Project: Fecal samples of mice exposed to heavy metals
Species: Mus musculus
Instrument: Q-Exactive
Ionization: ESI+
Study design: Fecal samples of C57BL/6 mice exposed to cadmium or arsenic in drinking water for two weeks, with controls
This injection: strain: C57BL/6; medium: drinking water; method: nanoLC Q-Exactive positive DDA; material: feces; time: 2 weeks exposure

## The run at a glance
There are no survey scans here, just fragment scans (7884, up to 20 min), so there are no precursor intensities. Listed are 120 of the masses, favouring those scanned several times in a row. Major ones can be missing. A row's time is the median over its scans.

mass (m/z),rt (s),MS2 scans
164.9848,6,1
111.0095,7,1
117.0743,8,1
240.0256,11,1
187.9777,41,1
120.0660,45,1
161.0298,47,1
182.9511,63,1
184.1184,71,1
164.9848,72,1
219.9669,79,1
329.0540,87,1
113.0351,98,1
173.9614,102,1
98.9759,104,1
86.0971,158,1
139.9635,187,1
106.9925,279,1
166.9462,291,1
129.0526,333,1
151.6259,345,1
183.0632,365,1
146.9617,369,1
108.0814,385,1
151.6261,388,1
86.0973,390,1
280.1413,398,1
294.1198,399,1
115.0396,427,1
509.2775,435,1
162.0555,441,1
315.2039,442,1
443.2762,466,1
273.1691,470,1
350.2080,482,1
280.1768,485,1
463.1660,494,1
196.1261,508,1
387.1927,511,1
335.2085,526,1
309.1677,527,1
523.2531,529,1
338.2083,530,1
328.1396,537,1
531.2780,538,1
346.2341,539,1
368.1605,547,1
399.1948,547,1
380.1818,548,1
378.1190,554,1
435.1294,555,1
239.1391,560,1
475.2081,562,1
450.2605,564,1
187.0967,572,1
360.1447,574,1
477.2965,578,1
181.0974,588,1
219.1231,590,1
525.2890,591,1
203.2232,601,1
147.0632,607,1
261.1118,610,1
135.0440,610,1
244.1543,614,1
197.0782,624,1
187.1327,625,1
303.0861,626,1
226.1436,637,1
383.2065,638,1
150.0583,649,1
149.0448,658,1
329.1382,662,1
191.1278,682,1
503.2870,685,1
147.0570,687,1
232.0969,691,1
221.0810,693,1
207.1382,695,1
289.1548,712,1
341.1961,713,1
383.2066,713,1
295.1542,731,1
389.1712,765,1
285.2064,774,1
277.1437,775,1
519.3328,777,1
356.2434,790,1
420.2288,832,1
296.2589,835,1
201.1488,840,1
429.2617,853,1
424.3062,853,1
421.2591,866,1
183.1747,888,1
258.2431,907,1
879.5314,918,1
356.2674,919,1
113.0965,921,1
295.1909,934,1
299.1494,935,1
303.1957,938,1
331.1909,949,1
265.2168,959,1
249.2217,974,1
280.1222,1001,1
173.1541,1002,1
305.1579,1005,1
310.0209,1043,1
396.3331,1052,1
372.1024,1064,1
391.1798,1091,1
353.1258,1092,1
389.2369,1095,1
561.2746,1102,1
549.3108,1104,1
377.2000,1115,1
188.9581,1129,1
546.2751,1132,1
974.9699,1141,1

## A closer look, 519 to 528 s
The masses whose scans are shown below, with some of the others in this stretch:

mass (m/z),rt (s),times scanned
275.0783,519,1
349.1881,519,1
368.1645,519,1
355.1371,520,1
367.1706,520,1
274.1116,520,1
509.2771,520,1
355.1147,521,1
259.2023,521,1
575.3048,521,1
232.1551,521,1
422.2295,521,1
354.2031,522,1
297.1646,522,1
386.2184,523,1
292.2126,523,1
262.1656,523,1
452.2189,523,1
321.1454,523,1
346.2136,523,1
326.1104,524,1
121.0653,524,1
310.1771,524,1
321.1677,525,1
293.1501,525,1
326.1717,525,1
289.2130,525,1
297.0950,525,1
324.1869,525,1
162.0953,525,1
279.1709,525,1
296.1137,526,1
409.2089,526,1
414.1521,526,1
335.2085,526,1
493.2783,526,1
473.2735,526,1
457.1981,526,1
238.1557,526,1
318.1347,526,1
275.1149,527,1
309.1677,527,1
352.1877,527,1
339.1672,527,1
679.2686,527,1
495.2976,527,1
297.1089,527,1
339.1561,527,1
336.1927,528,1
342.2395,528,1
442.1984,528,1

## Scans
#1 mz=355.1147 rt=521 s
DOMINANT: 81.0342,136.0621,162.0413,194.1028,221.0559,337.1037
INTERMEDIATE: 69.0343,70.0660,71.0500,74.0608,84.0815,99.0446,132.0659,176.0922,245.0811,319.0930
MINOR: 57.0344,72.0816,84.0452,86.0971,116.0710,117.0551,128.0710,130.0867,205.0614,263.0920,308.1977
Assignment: Likely formula C15H18N2O8 ([M+H]+, ion C15H19N2O8+). A better scan would help confirm this. Confidence 0.89.
Annotated peaks: 337.1037 C15H17N2O7+ (H2O lost) | 319.0930 C15H15N2O6+ (2 H2O lost) | 245.0811 C14H13O4+ | 221.0559 C10H9N2O4+ | 176.0922 C7H14NO4+ | 162.0413 C5H8NO5+ | 136.0621 C4H10NO4+ | 132.0659 C5H10NO3+ | 117.0551 C5H9O3+ | 116.0710 C5H10NO2+ | 99.0446 C5H7O2+ | 84.0815 C5H10N+ | 81.0342 C5H5O+ | 74.0608 C3H8NO+ | 71.0500 C4H7O+ | 70.0660 C4H8N+ | 69.0343 C4H5O+

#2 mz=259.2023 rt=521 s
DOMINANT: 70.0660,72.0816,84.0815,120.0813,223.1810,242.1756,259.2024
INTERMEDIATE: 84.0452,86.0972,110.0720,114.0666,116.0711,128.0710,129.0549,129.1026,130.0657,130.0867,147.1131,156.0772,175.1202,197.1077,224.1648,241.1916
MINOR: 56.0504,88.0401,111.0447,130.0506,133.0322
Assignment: Likely formula C13H26N2O3 ([M+H]+, ion C13H27N2O3+). Confidence 0.98.
Chance of each structure for C13H26N2O3 [M+H]+: NCCCCNC(=O)CCCCCCCC(=O)O (in silico) 0.15 | not listed 0.85
Annotated peaks: 259.2024 C13H27N2O3+ (precursor) | 242.1756 C13H24NO3+ (NH3 lost) | 241.1916 C13H25N2O2+ (H2O lost) | 224.1648 C13H22NO2+ (H2O + NH3 lost) | 223.1810 C13H23N2O+ (2 H2O lost) | 147.1131 C6H15N2O2+ | 130.0867 C6H12NO2+ | 130.0657 C9H8N+ | 130.0506 C5H8NO3+ | 129.1026 C6H13N2O+ | 129.0549 C6H9O3+ | 128.0710 C6H10NO2+ | 120.0813 C8H10N+ | 116.0711 C5H10NO2+ | 111.0447 C6H7O2+ | 88.0401 C3H6NO2+ | 86.0972 C5H12N+ | 84.0815 C5H10N+ | 84.0452 C4H6NO+ | 72.0816 C4H10N+ | 70.0660 C4H8N+ | 56.0504 C3H6N+

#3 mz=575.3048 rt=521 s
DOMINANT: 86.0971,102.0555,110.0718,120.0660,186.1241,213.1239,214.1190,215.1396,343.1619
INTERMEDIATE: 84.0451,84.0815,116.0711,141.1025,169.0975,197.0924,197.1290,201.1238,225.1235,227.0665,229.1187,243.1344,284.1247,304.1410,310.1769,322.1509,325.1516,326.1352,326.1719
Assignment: Likely formula C24H42N6O10 ([M+H]+, ion C24H43N6O10+). Confidence 0.98. Class: Carboxylic acids and derivatives.
Annotated peaks: 326.1719 C15H24N3O5+ | 326.1352 C14H20N3O6+ | 310.1769 C15H24N3O4+ | 284.1247 C12H18N3O5+ | 243.1344 C11H19N2O4+ | 229.1187 C10H17N2O4+ | 227.0665 C9H11N2O5+ | 225.1235 C11H17N2O3+ | 215.1396 C10H19N2O3+ | 214.1190 C9H16N3O3+ | 213.1239 C10H17N2O3+ | 201.1238 C9H17N2O3+ | 197.1290 C10H17N2O2+ | 197.0924 C9H13N2O3+ | 186.1241 C8H16N3O2+ | 169.0975 C8H13N2O2+ | 141.1025 C7H13N2O+ | 120.0660 C4H10NO3+ | 116.0711 C5H10NO2+ | 110.0718 C5H8N3+ | 102.0555 C4H8NO2+ | 86.0971 C5H12N+ | 84.0815 C5H10N+ | 84.0451 C4H6NO+

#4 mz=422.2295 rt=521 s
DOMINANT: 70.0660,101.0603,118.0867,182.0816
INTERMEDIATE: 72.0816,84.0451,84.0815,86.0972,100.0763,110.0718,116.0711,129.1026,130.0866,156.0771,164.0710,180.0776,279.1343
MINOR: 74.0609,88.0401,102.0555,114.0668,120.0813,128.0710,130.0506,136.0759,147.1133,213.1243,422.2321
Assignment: Low-mass fragments fit 156.0771 C6H10N3O2+, 118.0867 C5H12NO2+, 116.0711 C5H10NO2+, 101.0603 C5H9O2+, 100.0763 C5H10NO+, 86.0972 C5H12N+, 84.0815 C5H10N+, 84.0451 C4H6NO+, 72.0816 C4H10N+, 70.0660 C4H8N+. Candidate ion formulas, none certain: C21H32N3O6+ 0.32.

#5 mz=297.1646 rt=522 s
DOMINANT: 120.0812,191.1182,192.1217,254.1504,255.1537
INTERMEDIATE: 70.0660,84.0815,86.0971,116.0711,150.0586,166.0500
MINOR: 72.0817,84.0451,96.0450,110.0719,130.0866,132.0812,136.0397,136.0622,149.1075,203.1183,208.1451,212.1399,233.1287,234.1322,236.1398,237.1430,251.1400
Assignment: Precursor loses C2H2O to 255.1537. Low-mass fragments fit 120.0812 C8H10N+, 116.0711 C5H10NO2+, 86.0971 C5H12N+, 84.0815 C5H10N+, 70.0660 C4H8N+.

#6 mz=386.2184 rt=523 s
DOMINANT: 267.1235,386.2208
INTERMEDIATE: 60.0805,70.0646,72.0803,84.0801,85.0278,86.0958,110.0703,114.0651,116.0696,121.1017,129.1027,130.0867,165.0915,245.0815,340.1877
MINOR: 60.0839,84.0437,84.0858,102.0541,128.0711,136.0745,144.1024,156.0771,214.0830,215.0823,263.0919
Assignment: Low-mass fragments fit 121.1017 C9H13+, 72.0803 C4H10N+, 70.0646 C4H8N+, 60.0805 C3H10N+.

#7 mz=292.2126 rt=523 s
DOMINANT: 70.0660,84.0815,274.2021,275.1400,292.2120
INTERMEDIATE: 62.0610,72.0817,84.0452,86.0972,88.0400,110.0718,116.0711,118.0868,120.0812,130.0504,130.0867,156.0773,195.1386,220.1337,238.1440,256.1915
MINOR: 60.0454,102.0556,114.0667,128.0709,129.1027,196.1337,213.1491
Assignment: Likely formula C14H29NO5 ([M+H]+, ion C14H30NO5+). Confidence 0.82.
Annotated peaks: 292.2120 C14H30NO5+ (precursor) | 274.2021 C14H28NO4+ (H2O lost) | 256.1915 C14H26NO3+ (2 H2O lost) | 213.1491 C12H21O3+ | 196.1337 C11H18NO2+ | 195.1386 C12H19O2+ | 130.0867 C6H12NO2+ | 130.0504 C5H8NO3+ | 128.0709 C6H10NO2+ | 120.0812 C8H10N+ | 118.0868 C5H12NO2+ | 116.0711 C5H10NO2+ | 102.0556 C4H8NO2+ | 88.0400 C3H6NO2+ | 86.0972 C5H12N+ | 84.0815 C5H10N+ | 84.0452 C4H6NO+ | 72.0817 C4H10N+ | 70.0660 C4H8N+ | 62.0610 C2H8NO+ | 60.0454 C2H6NO+

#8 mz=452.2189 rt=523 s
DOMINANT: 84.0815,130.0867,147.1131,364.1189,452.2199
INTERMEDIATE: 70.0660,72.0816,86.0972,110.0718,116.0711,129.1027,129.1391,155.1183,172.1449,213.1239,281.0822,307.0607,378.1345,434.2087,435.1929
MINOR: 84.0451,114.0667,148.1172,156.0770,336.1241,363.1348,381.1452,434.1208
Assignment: Precursor loses NH3 to 435.1929, H2O to 434.2087. Candidate ion formulas, none certain: C25H30N3O5+ 0.84. The first would be C25H29N3O5 as [M+H]+. If C25H30N3O5+: fragments: 435.1929 C25H27N2O5+, 434.2087 C25H28N3O4+, 381.1452 C21H21N2O5+, 378.1345 C22H20NO5+, 364.1189 C21H18NO5+, 363.1348 C21H19N2O4+, 336.1241 C20H18NO4+, 307.0607 C18H11O5+, 281.0822 C17H13O4+, 213.1239 C10H17N2O3+, 172.1449 C8H18N3O+, 156.0770 C6H10N3O2+, 155.1183 C8H15N2O+, 147.1131 C6H15N2O2+, 130.0867 C6H12NO2+, 129.1391 C7H17N2+, 129.1027 C6H13N2O+, 116.0711 C5H10NO2+, 114.0667 C4H8N3O+, 110.0718 C5H8N3+, 86.0972 C5H12N+, 84.0815 C5H10N+, 84.0451 C4H6NO+, 72.0816 C4H10N+, 70.0660 C4H8N+.

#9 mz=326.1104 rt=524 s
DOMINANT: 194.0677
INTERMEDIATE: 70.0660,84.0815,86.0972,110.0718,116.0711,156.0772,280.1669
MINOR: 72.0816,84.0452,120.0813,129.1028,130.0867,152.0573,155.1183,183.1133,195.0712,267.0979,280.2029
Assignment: Precursor loses C5H8O4 to 194.0677. Candidate ion formulas, none certain: C12H16N5O6+ 0.71. The first would be C12H15N5O6 as [M+H]+. If C12H16N5O6+: assigned ions: 156.0772 C6H10N3O2+, 116.0711 C5H10NO2+, 110.0718 C5H8N3+, 86.0972 C5H12N+, 84.0815 C5H10N+, 70.0660 C4H8N+.

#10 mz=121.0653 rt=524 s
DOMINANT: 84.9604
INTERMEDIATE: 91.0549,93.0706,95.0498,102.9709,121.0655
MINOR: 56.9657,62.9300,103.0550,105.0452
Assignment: Composition C8H9O+; not identified further. A better scan would help confirm this. Much of the strong signal is not assigned to this ion.

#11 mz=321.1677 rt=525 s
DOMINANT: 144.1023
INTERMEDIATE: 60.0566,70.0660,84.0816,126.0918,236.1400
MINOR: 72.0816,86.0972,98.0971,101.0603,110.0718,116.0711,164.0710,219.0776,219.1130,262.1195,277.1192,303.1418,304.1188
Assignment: Best ion formula, uncertain: C16H26NaO5+. This ion alone may not settle the call. Much of the strong signal is not assigned to this ion.

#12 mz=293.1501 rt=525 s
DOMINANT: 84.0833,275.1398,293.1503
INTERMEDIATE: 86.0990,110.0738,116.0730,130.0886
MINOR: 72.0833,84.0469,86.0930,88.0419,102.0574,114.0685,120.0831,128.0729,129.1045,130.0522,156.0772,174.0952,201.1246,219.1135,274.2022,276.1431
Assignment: Likely formula C15H20N2O4 ([M+H]+, ion C15H21N2O4+). Confidence 0.82.
Annotated peaks: 293.1503 C15H21N2O4+ (precursor) | 275.1398 C15H19N2O3+ (H2O lost)

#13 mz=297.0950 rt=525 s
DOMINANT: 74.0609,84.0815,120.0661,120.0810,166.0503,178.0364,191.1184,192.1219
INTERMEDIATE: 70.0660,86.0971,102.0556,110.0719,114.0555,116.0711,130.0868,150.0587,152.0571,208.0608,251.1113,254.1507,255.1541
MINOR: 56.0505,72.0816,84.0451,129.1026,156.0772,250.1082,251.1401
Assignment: Low-mass fragments fit 130.0868 C6H12NO2+, 120.0810 C8H10N+, 120.0661 C4H10NO3+, 116.0711 C5H10NO2+, 114.0555 C5H8NO2+, 102.0556 C4H8NO2+, 86.0971 C5H12N+, 84.0815 C5H10N+, 74.0609 C3H8NO+, 70.0660 C4H8N+.

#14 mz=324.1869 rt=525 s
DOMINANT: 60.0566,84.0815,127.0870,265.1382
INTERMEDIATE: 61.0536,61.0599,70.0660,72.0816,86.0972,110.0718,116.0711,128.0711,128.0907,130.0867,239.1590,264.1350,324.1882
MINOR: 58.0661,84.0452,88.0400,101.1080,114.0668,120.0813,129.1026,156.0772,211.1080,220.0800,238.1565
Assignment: Low-mass fragments fit 116.0711 C5H10NO2+, 86.0972 C5H12N+, 84.0815 C5H10N+, 72.0816 C4H10N+, 70.0660 C4H8N+.

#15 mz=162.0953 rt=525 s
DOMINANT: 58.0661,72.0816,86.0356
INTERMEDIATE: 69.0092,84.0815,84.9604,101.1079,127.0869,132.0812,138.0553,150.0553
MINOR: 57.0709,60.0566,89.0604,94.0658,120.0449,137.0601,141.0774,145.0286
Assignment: Low-mass fragments fit 101.1079 C5H13N2+, 84.0815 C5H10N+, 72.0816 C4H10N+, 58.0661 C3H8N+.

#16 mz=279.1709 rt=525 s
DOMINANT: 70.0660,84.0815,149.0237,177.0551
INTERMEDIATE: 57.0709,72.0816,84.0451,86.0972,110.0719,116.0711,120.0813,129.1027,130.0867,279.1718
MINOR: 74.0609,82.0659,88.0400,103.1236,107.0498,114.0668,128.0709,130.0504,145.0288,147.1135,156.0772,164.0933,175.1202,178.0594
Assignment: Likely formula C15H22N2O3 ([M+H]+, ion C15H23N2O3+). Confidence 0.91.
Chance of each structure for C15H22N2O3 [M+H]+: Feruloylcadaverine, COc1cc(C=CC(=O)NCCCCCN)ccc1O 0.22 | not listed 0.78
Annotated peaks: 279.1718 C15H23N2O3+ (precursor) | 177.0551 C10H9O3+ | 149.0237 C8H5O3+ | 145.0288 C9H5O2+ | 130.0867 C6H12NO2+ | 130.0504 C5H8NO3+ | 129.1027 C6H13N2O+ | 120.0813 C8H10N+ | 116.0711 C5H10NO2+ | 107.0498 C7H7O+ | 86.0972 C5H12N+ | 84.0815 C5H10N+ | 84.0451 C4H6NO+ | 72.0816 C4H10N+ | 70.0660 C4H8N+ | 57.0709 C4H9+

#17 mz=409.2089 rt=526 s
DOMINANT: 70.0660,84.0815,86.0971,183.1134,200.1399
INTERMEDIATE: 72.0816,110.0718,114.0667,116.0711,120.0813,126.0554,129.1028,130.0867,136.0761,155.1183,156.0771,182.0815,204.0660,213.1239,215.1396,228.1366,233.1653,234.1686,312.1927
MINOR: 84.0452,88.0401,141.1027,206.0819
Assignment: [M+H]+ of C19H28N4O6; a weak lead is Asn-Ile-Tyr, CCC(C)C(NC(=O)C(N)CC(N)=O)C(=O)NC(Cc1ccc(O)cc1)C(=O)O or something close to it. Confidence 0.52. Class: Polypeptides.
Chance of each structure for C19H28N4O6 [M+H]+: Asn-Ile-Tyr, CCC(C)C(NC(=O)C(N)CC(N)=O)C(=O)NC(Cc1ccc(O)cc1)C(=O)O 0.14 | Asn-Leu-Tyr, CC(C)CC(NC(=O)C(N)CC(N)=O)C(=O)NC(Cc1ccc(O)cc1)C(=O)O 0.04 | Ile-Asn-Tyr, CCC(C)C(N)C(=O)NC(CC(N)=O)C(=O)NC(Cc1ccc(O)cc1)C(=O)O 0.04 | not listed 0.78
Annotated peaks: 312.1927 C15H26N3O4+ (C4H3NO2 lost) | 233.1653 C14H21N2O+ | 215.1396 C10H19N2O3+ | 213.1239 C10H17N2O3+ | 206.0819 C11H12NO3+ | 204.0660 C11H10NO3+ | 200.1399 C9H18N3O2+ | 183.1134 C9H15N2O2+ | 182.0815 C9H12NO3+ | 156.0771 C6H10N3O2+ | 155.1183 C8H15N2O+ | 141.1027 C7H13N2O+ | 136.0761 C8H10NO+ | 130.0867 C6H12NO2+ | 129.1028 C6H13N2O+ | 126.0554 C6H8NO2+ | 120.0813 C8H10N+ | 116.0711 C5H10NO2+ | 114.0667 C4H8N3O+ | 110.0718 C5H8N3+ | 88.0401 C3H6NO2+ | 86.0971 C5H12N+ | 84.0815 C5H10N+ | 84.0452 C4H6NO+ | 72.0816 C4H10N+ | 70.0660 C4H8N+

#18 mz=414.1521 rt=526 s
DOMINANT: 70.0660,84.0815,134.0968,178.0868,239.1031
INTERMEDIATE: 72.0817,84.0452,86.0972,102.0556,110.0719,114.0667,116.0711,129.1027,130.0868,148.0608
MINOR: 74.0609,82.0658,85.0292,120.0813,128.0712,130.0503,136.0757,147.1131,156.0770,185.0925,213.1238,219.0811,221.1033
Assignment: Low-mass fragments fit 134.0968 C9H12N+, 116.0711 C5H10NO2+, 114.0667 C4H8N3O+, 102.0556 C4H8NO2+, 86.0972 C5H12N+, 84.0815 C5H10N+, 84.0452 C4H6NO+, 72.0817 C4H10N+, 70.0660 C4H8N+. Candidate ion formulas, none certain: C17H24N3O9+ 0.45.

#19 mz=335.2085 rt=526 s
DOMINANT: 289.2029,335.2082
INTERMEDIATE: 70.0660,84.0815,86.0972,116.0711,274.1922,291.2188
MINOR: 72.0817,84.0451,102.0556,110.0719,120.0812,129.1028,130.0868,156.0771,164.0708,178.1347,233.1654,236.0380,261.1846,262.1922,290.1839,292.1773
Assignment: Precursor loses CO2 to 291.2188, CH2O2 to 289.2029. Candidate ion formulas, none certain: C17H27N4O3+ 0.78. The first would be C17H26N4O3 as [M+H]+. If C17H27N4O3+: fragment formulas: 291.2188 C16H27N4O+, 289.2029 C16H25N4O+, 274.1922 C16H24N3O+, 120.0812 C8H10N+, 116.0711 C5H10NO2+, 110.0719 C5H8N3+, 86.0972 C5H12N+, 84.0815 C5H10N+, 72.0817 C4H10N+, 70.0660 C4H8N+.

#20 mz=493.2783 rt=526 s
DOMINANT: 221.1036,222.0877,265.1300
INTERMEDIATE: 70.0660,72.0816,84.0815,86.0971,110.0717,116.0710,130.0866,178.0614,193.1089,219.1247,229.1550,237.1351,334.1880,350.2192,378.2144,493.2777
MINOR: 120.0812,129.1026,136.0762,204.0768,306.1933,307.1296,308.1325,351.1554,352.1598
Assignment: Likely formula C23H36N6O6 ([M+H]+, ion C23H37N6O6+). Confidence 0.78.
Annotated peaks: 493.2777 C23H37N6O6+ (precursor) | 378.2144 C18H28N5O4+ | 350.2192 C17H28N5O3+ | 334.1880 C16H24N5O3+ | 307.1296 C15H19N2O5+ | 265.1300 C12H17N4O3+ | 229.1550 C11H21N2O3+ | 222.0877 C10H12N3O3+ | 178.0614 C8H8N3O2+ | 130.0866 C6H12NO2+ | 129.1026 C6H13N2O+ | 120.0812 C8H10N+ | 116.0710 C5H10NO2+ | 110.0717 C5H8N3+ | 86.0971 C5H12N+ | 84.0815 C5H10N+ | 72.0816 C4H10N+ | 70.0660 C4H8N+

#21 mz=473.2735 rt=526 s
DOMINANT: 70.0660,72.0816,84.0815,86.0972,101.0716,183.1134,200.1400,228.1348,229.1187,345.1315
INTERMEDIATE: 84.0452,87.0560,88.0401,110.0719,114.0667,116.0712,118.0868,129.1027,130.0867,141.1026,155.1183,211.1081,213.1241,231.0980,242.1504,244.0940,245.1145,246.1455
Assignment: Low-mass fragments fit 118.0868 C5H12NO2+, 116.0712 C5H10NO2+, 114.0667 C4H8N3O+, 101.0716 C4H9N2O+, 88.0401 C3H6NO2+, 87.0560 C3H7N2O+, 86.0972 C5H12N+, 84.0815 C5H10N+, 84.0452 C4H6NO+, 72.0816 C4H10N+, 70.0660 C4H8N+.

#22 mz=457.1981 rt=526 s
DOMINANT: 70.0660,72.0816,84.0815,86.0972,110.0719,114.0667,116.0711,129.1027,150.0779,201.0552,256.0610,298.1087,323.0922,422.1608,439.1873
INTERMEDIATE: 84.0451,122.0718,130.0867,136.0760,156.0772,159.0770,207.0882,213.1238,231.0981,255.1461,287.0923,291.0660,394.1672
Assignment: Likely formula C24H28N2O7 ([M+H]+, ion C24H29N2O7+). Confidence 0.75.
Chance of each structure for C24H28N2O7 [M+H]+: COc1cc(C2c3cc(O)c(OC)cc3C=C(C(=O)O)C2C(=O)NCCCCN)ccc1O (in silico) 0.11 | not listed 0.89
Annotated peaks: 439.1873 C24H27N2O6+ (H2O lost) | 422.1608 C24H24NO6+ (H2O + NH3 lost) | 394.1672 C23H24NO5+ (CH5NO2 lost) | 323.0922 C19H15O5+ | 298.1087 C17H16NO4+ | 287.0923 C16H15O5+ | 256.0610 C14H10NO4+ | 231.0981 C9H15N2O5+ | 213.1238 C10H17N2O3+ | 207.0882 C8H15O6+ | 201.0552 C12H9O3+ | 159.0770 C6H11N2O3+ | 136.0760 C8H10NO+ | 130.0867 C6H12NO2+ | 129.1027 C6H13N2O+ | 116.0711 C5H10NO2+ | 86.0972 C5H12N+ | 84.0815 C5H10N+ | 84.0451 C4H6NO+ | 72.0816 C4H10N+ | 70.0660 C4H8N+

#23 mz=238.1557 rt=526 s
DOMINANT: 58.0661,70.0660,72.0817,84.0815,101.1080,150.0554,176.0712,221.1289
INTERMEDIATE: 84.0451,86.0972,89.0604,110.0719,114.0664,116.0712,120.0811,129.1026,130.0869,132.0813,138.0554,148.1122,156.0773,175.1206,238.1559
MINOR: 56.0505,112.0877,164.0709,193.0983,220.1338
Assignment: Composition C12H20N3O2+; not identified further. Confidence 0.95.
Annotated peaks: 238.1559 C12H20N3O2+ (precursor) | 221.1289 C12H17N2O2+ (NH3 lost) | 193.0983 C10H13N2O2+ (C2H7N lost) | 164.0709 C9H10NO2+ (C3H10N2 lost) | 156.0773 C6H10N3O2+ (C6H10 lost) | 150.0554 C8H8NO2+ (C4H12N2 lost) | 148.1122 C10H14N+ (C2H6N2O2 lost) | 138.0554 C7H8NO2+ | 132.0813 C9H10N+ | 130.0869 C6H12NO2+ | 129.1026 C6H13N2O+ | 120.0811 C8H10N+ | 116.0712 C5H10NO2+ | 114.0664 C4H8N3O+ | 112.0877 C5H10N3+ | 110.0719 C5H8N3+ | 101.1080 C5H13N2+ | 86.0972 C5H12N+ | 84.0815 C5H10N+ | 84.0451 C4H6NO+ | 72.0817 C4H10N+ | 70.0660 C4H8N+ | 58.0661 C3H8N+ | 56.0505 C3H6N+

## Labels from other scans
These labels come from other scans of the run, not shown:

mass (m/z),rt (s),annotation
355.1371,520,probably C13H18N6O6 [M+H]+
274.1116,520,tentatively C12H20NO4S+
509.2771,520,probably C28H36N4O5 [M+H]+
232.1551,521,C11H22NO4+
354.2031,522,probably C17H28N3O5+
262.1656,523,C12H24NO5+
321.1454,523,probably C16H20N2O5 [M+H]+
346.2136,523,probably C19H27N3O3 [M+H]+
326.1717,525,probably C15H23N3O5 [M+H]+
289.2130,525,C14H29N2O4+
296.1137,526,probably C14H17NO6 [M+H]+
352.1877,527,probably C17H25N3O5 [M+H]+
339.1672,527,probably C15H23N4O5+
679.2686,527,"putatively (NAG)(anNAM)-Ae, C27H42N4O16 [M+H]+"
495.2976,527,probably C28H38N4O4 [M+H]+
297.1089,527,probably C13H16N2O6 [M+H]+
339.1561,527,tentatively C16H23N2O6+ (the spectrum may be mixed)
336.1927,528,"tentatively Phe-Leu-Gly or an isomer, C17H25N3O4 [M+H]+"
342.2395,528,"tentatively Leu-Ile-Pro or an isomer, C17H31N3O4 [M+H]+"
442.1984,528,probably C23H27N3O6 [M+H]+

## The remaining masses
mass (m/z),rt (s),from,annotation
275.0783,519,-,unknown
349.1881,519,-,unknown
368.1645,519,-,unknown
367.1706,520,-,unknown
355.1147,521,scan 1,probably C15H18N2O8 [M+H]+
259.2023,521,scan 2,probably C13H26N2O3 [M+H]+
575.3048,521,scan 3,probably C24H42N6O10 [M+H]+
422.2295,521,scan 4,unknown
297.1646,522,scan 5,unknown
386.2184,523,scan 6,unknown
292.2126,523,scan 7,probably C14H29NO5 [M+H]+
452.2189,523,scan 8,unknown
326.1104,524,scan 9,unknown
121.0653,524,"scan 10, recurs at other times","probably C8H9O+ (the spectrum may be mixed) (perhaps background, or a peak's tail)"
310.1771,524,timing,probably [M+NH4]+ of the molecule that gives 293.1501 (C15H20N2O4)
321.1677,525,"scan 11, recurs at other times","tentatively C16H26NaO5+ (the spectrum may be mixed) (perhaps background, or a peak's tail)"
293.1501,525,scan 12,probably C15H20N2O4 [M+H]+
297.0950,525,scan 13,unknown
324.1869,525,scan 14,unknown
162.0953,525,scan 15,unknown
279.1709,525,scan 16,probably C15H22N2O3 [M+H]+
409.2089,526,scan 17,"tentatively Asn-Ile-Tyr or an isomer, C19H28N4O6 [M+H]+"
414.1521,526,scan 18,unknown
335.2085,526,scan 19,unknown
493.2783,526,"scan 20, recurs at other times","probably C23H36N6O6 [M+H]+ (perhaps background, or a peak's tail)"
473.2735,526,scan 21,unknown
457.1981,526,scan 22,probably C24H28N2O7 [M+H]+
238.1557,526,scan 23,C12H20N3O2+
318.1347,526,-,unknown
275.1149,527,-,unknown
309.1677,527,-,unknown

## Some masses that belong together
- At 525 s, 2 masses probably come from one molecule, C15H20N2O4: 293.1501 [M+H]+ and 310.1771 [M+NH4]+.